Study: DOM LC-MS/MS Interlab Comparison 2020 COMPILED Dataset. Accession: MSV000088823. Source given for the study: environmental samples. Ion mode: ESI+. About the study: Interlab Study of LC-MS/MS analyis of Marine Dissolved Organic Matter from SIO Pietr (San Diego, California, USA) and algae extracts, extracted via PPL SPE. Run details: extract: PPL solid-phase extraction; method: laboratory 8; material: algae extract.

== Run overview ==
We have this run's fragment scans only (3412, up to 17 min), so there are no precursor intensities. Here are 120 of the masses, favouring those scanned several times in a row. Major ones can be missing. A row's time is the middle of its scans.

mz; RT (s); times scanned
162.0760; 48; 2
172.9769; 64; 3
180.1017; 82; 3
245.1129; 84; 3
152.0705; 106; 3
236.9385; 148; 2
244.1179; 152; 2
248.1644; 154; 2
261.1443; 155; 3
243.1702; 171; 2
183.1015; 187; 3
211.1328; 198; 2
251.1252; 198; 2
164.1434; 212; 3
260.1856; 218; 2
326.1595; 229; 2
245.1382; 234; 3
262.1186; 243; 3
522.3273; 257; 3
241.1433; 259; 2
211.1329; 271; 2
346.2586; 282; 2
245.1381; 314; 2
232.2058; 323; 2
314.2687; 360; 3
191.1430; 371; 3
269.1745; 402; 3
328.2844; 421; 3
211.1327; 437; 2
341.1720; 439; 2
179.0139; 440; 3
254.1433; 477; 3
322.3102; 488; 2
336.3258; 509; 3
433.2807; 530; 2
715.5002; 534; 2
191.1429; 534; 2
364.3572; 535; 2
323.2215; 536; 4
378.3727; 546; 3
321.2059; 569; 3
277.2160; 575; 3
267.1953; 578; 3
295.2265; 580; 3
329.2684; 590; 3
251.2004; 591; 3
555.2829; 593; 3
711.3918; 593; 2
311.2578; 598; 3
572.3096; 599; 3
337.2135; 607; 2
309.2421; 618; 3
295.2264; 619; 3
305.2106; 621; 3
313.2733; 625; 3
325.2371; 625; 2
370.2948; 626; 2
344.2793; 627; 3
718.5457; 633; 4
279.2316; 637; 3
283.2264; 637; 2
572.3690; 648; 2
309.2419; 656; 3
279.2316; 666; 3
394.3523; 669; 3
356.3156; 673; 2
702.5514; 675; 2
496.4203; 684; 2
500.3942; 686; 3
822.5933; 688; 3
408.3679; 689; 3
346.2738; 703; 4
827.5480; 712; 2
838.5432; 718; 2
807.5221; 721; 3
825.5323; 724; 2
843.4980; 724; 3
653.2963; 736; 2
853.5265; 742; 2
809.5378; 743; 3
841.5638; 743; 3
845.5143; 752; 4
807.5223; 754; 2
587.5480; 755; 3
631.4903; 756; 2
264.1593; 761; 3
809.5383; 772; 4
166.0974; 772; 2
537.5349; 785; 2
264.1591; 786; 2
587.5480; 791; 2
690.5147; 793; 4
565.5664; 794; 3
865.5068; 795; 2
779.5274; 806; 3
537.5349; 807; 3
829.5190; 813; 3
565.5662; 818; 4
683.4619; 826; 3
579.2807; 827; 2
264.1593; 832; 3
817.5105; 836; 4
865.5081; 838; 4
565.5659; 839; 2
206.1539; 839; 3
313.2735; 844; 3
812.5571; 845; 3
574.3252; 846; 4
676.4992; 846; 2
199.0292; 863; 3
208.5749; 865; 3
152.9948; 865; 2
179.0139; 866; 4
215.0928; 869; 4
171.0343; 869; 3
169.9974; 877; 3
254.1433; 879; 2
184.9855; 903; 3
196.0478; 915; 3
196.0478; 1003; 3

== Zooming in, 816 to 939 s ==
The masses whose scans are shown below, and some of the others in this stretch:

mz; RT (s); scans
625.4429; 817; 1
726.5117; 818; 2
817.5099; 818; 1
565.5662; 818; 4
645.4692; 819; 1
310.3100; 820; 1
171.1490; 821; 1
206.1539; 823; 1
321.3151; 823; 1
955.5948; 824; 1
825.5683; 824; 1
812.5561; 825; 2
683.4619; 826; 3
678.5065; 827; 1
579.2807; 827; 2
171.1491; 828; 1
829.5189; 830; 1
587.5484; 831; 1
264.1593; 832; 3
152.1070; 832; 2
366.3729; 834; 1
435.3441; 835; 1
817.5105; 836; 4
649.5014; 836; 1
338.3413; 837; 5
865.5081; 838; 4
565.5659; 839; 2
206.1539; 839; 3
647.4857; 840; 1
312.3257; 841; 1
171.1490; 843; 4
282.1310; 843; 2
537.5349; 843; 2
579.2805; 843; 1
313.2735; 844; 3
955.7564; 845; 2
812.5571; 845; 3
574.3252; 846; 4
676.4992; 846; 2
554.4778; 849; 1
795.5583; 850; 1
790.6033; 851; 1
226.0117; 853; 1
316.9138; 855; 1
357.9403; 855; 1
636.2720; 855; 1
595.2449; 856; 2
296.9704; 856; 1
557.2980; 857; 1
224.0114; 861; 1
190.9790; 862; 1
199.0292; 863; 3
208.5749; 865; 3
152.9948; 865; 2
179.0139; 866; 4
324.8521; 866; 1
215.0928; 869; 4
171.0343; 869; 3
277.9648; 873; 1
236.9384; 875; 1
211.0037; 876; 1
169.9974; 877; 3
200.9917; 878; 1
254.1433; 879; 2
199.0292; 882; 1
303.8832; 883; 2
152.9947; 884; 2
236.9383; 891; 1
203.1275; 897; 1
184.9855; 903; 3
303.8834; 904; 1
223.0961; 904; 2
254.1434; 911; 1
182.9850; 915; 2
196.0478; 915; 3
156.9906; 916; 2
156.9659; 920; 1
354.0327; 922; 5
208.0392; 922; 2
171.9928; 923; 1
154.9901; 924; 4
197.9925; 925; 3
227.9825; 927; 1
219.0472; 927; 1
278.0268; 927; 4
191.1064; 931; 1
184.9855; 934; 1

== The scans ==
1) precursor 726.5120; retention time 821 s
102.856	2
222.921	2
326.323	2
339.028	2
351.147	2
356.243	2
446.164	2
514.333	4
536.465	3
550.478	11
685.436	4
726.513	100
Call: Best ion formula, uncertain: C38H73NNaO10+. This scan alone may not settle the call.

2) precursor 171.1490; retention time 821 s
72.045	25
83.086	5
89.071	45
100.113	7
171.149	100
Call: C9H19N2O+; most likely C9H18N2O as [M+H]+. No structure assigned.
Candidates for C9H18N2O [M+H]+, with the chance of each: 3-Cyclohexyl-1,1-dimethylurea, CN(C)C(=O)NC1CCCCC1 (0.28); other (0.72)
Peaks: m/z 171.149 C9H19N2O+ (precursor); m/z 100.113 C6H14N+ (C3H5NO lost); m/z 89.071 C3H9N2O+ (C6H10 lost); m/z 83.086 C6H11+ (C3H8N2O lost); m/z 72.045 C3H6NO+ (C6H13N lost)

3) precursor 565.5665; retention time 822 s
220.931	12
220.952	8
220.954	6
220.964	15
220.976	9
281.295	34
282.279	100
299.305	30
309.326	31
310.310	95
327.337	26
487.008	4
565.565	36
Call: [M+H]+ of C36H72N2O2; probably N-[2-(hexadecanoylamino)ethyl]octadecanamide, CCCCCCCCCCCCCCCCCC(=O)NCCNC(=O)CCCCCCCCCCCCCCC or a near isomer.
Peaks: m/z 565.565 C36H73N2O2+ (precursor); m/z 327.337 C20H43N2O+; m/z 310.310 C20H40NO+; m/z 309.326 C20H41N2+; m/z 299.305 C18H39N2O+; m/z 282.279 C18H36NO+; m/z 281.295 C18H37N2+

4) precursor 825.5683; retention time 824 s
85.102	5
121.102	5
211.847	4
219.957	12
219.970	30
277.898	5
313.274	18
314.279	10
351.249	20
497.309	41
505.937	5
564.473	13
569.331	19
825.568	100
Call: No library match. Formula: undetermined. Fragments with one fitting formula: 121.102 C9H13+, 85.102 C6H13+.

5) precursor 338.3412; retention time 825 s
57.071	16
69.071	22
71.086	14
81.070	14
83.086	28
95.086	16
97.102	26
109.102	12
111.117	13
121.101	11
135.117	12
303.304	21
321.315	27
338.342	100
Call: C22H44NO+; most likely C22H43NO as [M+H]+. No structure assigned. Class: Fatty Acyls.
Peaks: m/z 338.342 C22H44NO+ (precursor); m/z 321.315 C22H41O+ (NH3 lost); m/z 303.304 C22H39+ (H2O + NH3 lost); m/z 135.117 C10H15+; m/z 121.101 C9H13+; m/z 111.117 C8H15+; m/z 109.102 C8H13+; m/z 97.102 C7H13+; m/z 95.086 C7H11+; m/z 83.086 C6H11+; m/z 81.070 C6H9+; m/z 71.086 C5H11+; m/z 69.071 C5H9+; m/z 57.071 C4H9+

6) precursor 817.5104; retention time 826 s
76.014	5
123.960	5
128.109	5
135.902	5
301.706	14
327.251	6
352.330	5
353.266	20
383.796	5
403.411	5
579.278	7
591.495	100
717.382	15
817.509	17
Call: Probably SQDG 32:0, C41H78O12S, as [M+Na]+. Another ion of the same compound would help confirm this.
Peaks: m/z 817.509 C41H78NaO12S+ (precursor); m/z 353.266 C19H38NaO4+; m/z 327.251 C17H36NaO4+

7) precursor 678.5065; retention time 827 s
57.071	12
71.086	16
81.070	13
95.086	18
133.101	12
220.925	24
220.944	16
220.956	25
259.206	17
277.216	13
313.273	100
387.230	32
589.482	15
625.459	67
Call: Best ion formula, uncertain: C36H70NO10+. The selected precursor is its M+2 isotope peak.

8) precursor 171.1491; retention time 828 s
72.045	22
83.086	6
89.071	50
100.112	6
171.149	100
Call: C9H19N2O+; most likely C9H18N2O as [M+H]+. No structure assigned.
Candidates for C9H18N2O [M+H]+, with the chance of each: 3-Cyclohexyl-1,1-dimethylurea, CN(C)C(=O)NC1CCCCC1 (0.28); other (0.72)
Peaks: m/z 171.149 C9H19N2O+ (precursor); m/z 100.112 C6H14N+ (C3H5NO lost); m/z 89.071 C3H9N2O+ (C6H10 lost); m/z 83.086 C6H11+ (C3H8N2O lost); m/z 72.045 C3H6NO+ (C6H13N lost)

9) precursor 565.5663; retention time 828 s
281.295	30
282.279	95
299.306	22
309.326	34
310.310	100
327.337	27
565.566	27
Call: [M+H]+ of C36H72N2O2; probably N-[2-(hexadecanoylamino)ethyl]octadecanamide, CCCCCCCCCCCCCCCCCC(=O)NCCNC(=O)CCCCCCCCCCCCCCC or a near isomer. Class: Fatty Acyls.
Peaks: m/z 565.566 C36H73N2O2+ (precursor); m/z 327.337 C20H43N2O+; m/z 310.310 C20H40NO+; m/z 309.326 C20H41N2+; m/z 299.306 C18H39N2O+; m/z 282.279 C18H36NO+; m/z 281.295 C18H37N2+

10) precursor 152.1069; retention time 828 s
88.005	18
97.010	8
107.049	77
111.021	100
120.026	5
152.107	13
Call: Best ion formula, uncertain: C9H14NO+. Much of the strong signal is not assigned to this ion.

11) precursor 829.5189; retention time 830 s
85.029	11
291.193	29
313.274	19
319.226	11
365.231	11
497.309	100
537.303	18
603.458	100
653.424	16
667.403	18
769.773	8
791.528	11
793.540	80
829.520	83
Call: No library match. Formula: undetermined. Fragments with one fitting formula: 85.029 C4H5O2+.

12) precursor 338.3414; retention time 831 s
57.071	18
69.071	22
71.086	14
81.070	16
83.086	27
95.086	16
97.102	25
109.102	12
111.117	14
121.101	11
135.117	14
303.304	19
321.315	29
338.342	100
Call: C22H44NO+; most likely C22H43NO as [M+H]+. No structure assigned. Class: Fatty Acyls.
Peaks: m/z 338.342 C22H44NO+ (precursor); m/z 321.315 C22H41O+ (NH3 lost); m/z 303.304 C22H39+ (H2O + NH3 lost); m/z 135.117 C10H15+; m/z 121.101 C9H13+; m/z 111.117 C8H15+; m/z 109.102 C8H13+; m/z 97.102 C7H13+; m/z 95.086 C7H11+; m/z 83.086 C6H11+; m/z 81.070 C6H9+; m/z 71.086 C5H11+; m/z 69.071 C5H9+; m/z 57.071 C4H9+

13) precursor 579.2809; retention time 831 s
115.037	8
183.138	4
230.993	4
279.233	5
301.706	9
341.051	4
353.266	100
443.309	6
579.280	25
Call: Tentatively the lipid SQMG 16:0 (C25H48O11S, [M+Na]+).
Peaks: m/z 579.280 C25H48NaO11S+ (precursor); m/z 353.266 C19H38NaO4+; m/z 341.051 C9H18NaO10S+; m/z 279.233 C18H31O2+; m/z 183.138 C11H19O2+; m/z 115.037 C3H8NaO3+

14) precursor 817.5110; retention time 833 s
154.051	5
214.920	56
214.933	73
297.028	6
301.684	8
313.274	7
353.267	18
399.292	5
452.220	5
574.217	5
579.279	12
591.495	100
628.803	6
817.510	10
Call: Best ion formula, uncertain: C41H78NaO12S+. This scan alone may not settle the call.

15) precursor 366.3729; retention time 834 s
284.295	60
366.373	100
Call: Ion formula C24H48NO+; adduct and structure open.
Candidates for C24H47NO [M+H]+, with the chance of each: N-cyclohexyloctadecanamide, CCCCCCCCCCCCCCCCCC(=O)NC1CCCCC1 (0.14); other (0.86)
Peaks: m/z 366.373 C24H48NO+ (precursor); m/z 284.295 C18H38NO+ (C6H10 lost)

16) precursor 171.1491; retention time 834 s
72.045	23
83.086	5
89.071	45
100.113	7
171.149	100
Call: C9H19N2O+; most likely C9H18N2O as [M+H]+. No structure assigned.
Candidates for C9H18N2O [M+H]+, with the chance of each: 3-Cyclohexyl-1,1-dimethylurea, CN(C)C(=O)NC1CCCCC1 (0.28); other (0.72)
Peaks: m/z 171.149 C9H19N2O+ (precursor); m/z 100.113 C6H14N+ (C3H5NO lost); m/z 89.071 C3H9N2O+ (C6H10 lost); m/z 83.086 C6H11+ (C3H8N2O lost); m/z 72.045 C3H6NO+ (C6H13N lost)

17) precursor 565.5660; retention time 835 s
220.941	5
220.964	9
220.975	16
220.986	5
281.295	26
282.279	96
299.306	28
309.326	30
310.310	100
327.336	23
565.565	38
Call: [M+H]+ of C36H72N2O2; probably N-[2-(hexadecanoylamino)ethyl]octadecanamide, CCCCCCCCCCCCCCCCCC(=O)NCCNC(=O)CCCCCCCCCCCCCCC or a near isomer.
Peaks: m/z 565.565 C36H73N2O2+ (precursor); m/z 310.310 C20H40NO+; m/z 299.306 C18H39N2O+; m/z 282.279 C18H36NO+; m/z 281.295 C18H37N2+

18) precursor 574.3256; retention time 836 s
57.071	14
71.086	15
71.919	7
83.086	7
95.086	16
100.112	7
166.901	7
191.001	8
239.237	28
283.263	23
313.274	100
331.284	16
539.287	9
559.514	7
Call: Tentatively the lipid SQMG 16:0 (C25H48O11S, [M+NH4]+).
Peaks: m/z 331.284 C19H39O4+; m/z 313.274 C19H37O3+; m/z 283.263 C18H35O2+; m/z 239.237 C16H31O+; m/z 191.001 C6H7O5S+; m/z 95.086 C7H11+; m/z 83.086 C6H11+; m/z 71.086 C5H11+; m/z 57.071 C4H9+

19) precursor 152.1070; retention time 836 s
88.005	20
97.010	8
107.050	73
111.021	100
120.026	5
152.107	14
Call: Best ion formula, uncertain: C9H14NO+. Much of the strong signal is not assigned to this ion.

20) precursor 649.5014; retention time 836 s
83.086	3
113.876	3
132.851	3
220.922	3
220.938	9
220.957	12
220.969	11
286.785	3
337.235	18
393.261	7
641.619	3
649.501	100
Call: Reads as inorganic or metal-containing ion.

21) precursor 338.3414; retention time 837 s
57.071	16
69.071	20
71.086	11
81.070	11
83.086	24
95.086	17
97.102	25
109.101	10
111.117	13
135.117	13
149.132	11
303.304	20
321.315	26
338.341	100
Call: C22H44NO+; most likely C22H43NO as [M+H]+. No structure assigned. Class: Fatty Acyls.
Peaks: m/z 338.341 C22H44NO+ (precursor); m/z 321.315 C22H41O+ (NH3 lost); m/z 303.304 C22H39+ (H2O + NH3 lost); m/z 149.132 C11H17+; m/z 135.117 C10H15+; m/z 111.117 C8H15+; m/z 109.101 C8H13+; m/z 97.102 C7H13+; m/z 95.086 C7H11+; m/z 83.086 C6H11+; m/z 81.070 C6H9+; m/z 71.086 C5H11+; m/z 69.071 C5H9+; m/z 57.071 C4H9+

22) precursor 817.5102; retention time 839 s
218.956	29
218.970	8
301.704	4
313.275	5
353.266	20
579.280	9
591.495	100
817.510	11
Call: Tentatively the lipid SQDG 32:0 (C41H78O12S, [M+Na]+).
Peaks: m/z 817.510 C41H78NaO12S+ (precursor); m/z 313.275 C19H37O3+

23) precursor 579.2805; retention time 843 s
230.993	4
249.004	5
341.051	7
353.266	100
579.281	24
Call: Elutes with scan 18, and together they fit one molecule, C25H48O11S, as [M+NH4]+ there and [M+Na]+ here. Probably SQMG 16:0, C25H48O11S, as [M+Na]+.
Peaks: m/z 579.281 C25H48NaO11S+ (precursor); m/z 353.266 C19H38NaO4+

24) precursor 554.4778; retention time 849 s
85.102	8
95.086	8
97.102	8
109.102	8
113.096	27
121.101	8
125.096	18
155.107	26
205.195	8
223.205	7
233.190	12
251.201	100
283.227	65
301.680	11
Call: C33H64NO5+; most likely C33H60O5 as [M+NH4]+. No structure assigned.
Peaks: m/z 283.227 C17H31O3+; m/z 251.201 C16H27O2+; m/z 233.190 C16H25O+; m/z 223.205 C15H27O+; m/z 205.195 C15H25+; m/z 155.107 C9H15O2+; m/z 125.096 C8H13O+; m/z 121.101 C9H13+; m/z 113.096 C7H13O+; m/z 109.102 C8H13+; m/z 97.102 C7H13+; m/z 95.086 C7H11+; m/z 85.102 C6H13+

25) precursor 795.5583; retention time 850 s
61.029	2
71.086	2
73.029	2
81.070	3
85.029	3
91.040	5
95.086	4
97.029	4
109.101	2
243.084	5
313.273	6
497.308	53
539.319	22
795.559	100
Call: C43H80NaO11+; most likely C43H80O11 as [M+Na]+. No structure assigned.
Peaks: m/z 795.559 C43H80NaO11+ (precursor); m/z 539.319 C27H48NaO9+; m/z 497.308 C25H46NaO8+; m/z 313.273 C19H37O3+; m/z 243.084 C9H16NaO6+; m/z 109.101 C8H13+; m/z 97.029 C5H5O2+; m/z 95.086 C7H11+; m/z 91.040 C3H7O3+; m/z 85.029 C4H5O2+; m/z 81.070 C6H9+; m/z 73.029 C3H5O2+; m/z 71.086 C5H11+; m/z 61.029 C2H5O2+

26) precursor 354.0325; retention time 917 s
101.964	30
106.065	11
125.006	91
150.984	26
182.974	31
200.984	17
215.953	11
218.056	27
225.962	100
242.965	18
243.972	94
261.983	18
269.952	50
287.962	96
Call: Reads as inorganic or metal-containing ion.

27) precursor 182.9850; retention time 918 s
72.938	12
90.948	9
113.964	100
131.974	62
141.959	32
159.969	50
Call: Reads as inorganic or metal-containing ion.

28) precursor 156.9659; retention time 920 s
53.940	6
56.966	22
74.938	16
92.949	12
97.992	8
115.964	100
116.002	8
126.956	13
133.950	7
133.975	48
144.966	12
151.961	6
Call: Reads as inorganic or metal-containing ion.

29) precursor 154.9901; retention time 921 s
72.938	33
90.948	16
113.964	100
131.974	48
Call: Reads as inorganic or metal-containing ion.

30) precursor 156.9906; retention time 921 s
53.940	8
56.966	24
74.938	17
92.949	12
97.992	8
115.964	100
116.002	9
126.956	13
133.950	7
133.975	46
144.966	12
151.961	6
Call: Reads as inorganic or metal-containing ion.

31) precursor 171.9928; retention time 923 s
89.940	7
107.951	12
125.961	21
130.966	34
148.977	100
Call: Reads as inorganic or metal-containing ion.

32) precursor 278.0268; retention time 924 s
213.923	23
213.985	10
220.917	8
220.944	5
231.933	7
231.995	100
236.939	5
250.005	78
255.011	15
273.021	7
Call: Reads as metal adduct ion.

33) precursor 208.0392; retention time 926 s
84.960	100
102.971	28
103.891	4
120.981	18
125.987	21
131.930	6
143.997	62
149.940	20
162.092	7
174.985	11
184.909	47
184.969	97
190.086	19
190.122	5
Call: Reads as inorganic or metal-containing ion.

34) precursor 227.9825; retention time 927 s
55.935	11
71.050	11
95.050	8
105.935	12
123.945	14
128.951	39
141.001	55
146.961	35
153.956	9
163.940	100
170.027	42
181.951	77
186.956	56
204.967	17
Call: Reads as inorganic or metal-containing ion.

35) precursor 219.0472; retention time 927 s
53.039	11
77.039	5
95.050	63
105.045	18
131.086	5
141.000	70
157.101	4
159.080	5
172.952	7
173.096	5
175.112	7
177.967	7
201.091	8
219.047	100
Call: Tentatively Diphenylsulfone, O=S(=O)(c1ccccc1)c1ccccc1 (C12H10O2S, [M+H]+). Class: Benzene and substituted derivatives.
Candidates for C12H10O2S [M+H]+, with the chance of each: Diphenylsulfone, O=S(=O)(c1ccccc1)c1ccccc1 (0.66); other (0.34)
Peaks: m/z 219.047 C12H11O2S+ (precursor); m/z 159.080 C11H11O+ (COS lost); m/z 141.000 C6H5O2S+ (C6H6 lost); m/z 131.086 C10H11+ (C2O2S lost); m/z 95.050 C6H7O+; m/z 77.039 C6H5+; m/z 53.039 C4H5+

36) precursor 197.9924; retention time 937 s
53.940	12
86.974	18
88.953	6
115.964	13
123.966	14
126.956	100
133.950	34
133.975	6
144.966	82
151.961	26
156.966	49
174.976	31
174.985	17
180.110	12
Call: Reads as inorganic or metal-containing ion.

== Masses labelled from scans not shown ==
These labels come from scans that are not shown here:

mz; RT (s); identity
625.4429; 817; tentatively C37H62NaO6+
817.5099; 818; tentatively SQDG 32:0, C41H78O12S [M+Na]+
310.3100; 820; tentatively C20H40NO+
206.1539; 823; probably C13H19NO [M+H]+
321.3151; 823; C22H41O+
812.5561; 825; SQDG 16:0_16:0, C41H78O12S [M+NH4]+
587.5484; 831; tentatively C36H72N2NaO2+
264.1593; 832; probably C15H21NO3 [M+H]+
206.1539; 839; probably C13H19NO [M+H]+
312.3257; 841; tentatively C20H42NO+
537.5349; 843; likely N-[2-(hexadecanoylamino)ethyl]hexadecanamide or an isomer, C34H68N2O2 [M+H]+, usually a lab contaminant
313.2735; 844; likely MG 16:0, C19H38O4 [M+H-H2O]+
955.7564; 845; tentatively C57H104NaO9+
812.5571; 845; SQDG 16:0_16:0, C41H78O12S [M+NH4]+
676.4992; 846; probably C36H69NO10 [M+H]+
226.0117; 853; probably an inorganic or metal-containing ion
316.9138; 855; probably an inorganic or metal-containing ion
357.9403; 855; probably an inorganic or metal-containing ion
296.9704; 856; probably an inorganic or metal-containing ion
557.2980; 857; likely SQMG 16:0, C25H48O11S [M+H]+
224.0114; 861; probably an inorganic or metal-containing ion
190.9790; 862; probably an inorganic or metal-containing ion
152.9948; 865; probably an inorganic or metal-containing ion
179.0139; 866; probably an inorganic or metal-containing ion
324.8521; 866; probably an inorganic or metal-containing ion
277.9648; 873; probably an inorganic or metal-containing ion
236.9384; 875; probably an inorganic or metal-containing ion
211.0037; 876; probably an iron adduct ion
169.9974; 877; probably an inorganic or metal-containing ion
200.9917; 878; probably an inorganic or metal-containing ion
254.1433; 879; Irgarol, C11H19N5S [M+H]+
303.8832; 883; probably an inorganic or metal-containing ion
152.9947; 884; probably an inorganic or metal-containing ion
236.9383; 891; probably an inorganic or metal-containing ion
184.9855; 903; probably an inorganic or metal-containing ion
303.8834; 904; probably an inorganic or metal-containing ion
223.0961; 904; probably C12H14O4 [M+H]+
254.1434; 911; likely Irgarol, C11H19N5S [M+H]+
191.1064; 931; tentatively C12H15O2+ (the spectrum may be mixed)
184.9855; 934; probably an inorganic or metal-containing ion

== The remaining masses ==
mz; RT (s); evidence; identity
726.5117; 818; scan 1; tentatively C38H73NNaO10+
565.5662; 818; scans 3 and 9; likely N-[2-(hexadecanoylamino)ethyl]octadecanamide or an isomer, C36H72N2O2 [M+H]+, usually a lab contaminant
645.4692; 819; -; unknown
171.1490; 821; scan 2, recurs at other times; probably C9H18N2O [M+H]+ (perhaps background, or a peak's tail)
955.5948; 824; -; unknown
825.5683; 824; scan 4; unknown
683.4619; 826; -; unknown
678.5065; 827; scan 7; perhaps an isotope peak of C36H70NO10+
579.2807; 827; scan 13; tentatively SQMG 16:0, C25H48O11S [M+Na]+
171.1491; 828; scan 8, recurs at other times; probably C9H18N2O [M+H]+ (perhaps background, or a peak's tail)
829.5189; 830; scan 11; unknown
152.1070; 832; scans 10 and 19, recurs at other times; tentatively C9H14NO+ (the spectrum may be mixed) (perhaps background, or a peak's tail)
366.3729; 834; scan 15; C24H48NO+
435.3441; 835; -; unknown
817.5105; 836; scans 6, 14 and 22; likely SQDG 32:0, C41H78O12S [M+Na]+
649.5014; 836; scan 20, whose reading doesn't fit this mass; unknown
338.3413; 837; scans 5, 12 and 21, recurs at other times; probably C22H43NO [M+H]+ (perhaps background, or a peak's tail)
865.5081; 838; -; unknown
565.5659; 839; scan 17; likely N-[2-(hexadecanoylamino)ethyl]octadecanamide or an isomer, C36H72N2O2 [M+H]+, usually a lab contaminant
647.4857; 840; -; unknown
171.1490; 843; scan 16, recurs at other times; probably C9H18N2O [M+H]+ (perhaps background, or a peak's tail)
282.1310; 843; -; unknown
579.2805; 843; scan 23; likely SQMG 16:0, C25H48O11S [M+Na]+
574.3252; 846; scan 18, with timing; probably [M+NH4]+ of the molecule that gives 579.2805 (likely SQMG 16:0)
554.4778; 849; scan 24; probably C33H60O5 [M+NH4]+
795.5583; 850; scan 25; probably C43H80O11 [M+Na]+
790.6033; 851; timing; probably [M+NH4]+ of the molecule that gives 795.5583 (C43H80O11)
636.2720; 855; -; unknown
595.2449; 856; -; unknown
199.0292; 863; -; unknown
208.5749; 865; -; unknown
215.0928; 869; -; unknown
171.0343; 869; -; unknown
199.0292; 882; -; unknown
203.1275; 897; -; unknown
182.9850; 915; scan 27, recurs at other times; probably an inorganic or metal-containing ion (perhaps background, or a peak's tail)
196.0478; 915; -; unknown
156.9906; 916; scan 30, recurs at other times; probably an inorganic or metal-containing ion (perhaps background, or a peak's tail)
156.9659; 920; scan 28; probably an inorganic or metal-containing ion
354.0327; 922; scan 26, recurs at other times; probably an inorganic or metal-containing ion (perhaps background, or a peak's tail)
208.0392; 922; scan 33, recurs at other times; probably an inorganic or metal-containing ion (perhaps background, or a peak's tail)
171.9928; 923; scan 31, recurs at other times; probably an inorganic or metal-containing ion (perhaps background, or a peak's tail)
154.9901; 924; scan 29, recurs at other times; probably an inorganic or metal-containing ion (perhaps background, or a peak's tail)
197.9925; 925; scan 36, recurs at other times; probably an inorganic or metal-containing ion (perhaps background, or a peak's tail)
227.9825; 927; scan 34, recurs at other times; probably an inorganic or metal-containing ion (perhaps background, or a peak's tail)
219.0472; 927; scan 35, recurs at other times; tentatively Diphenylsulfone, C12H10O2S [M+H]+, usually a lab contaminant (perhaps background, or a peak's tail)
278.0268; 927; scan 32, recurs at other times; probably a metal adduct ion (perhaps background, or a peak's tail)

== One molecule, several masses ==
- At 843 s, 2 masses probably come from one molecule, likely SQMG 16:0 (C25H48O11S): 579.2805 [M+Na]+ and 574.3252 [M+NH4]+.
- At 850 s, 2 masses probably come from one molecule, C43H80O11: 795.5583 [M+Na]+ and 790.6033 [M+NH4]+.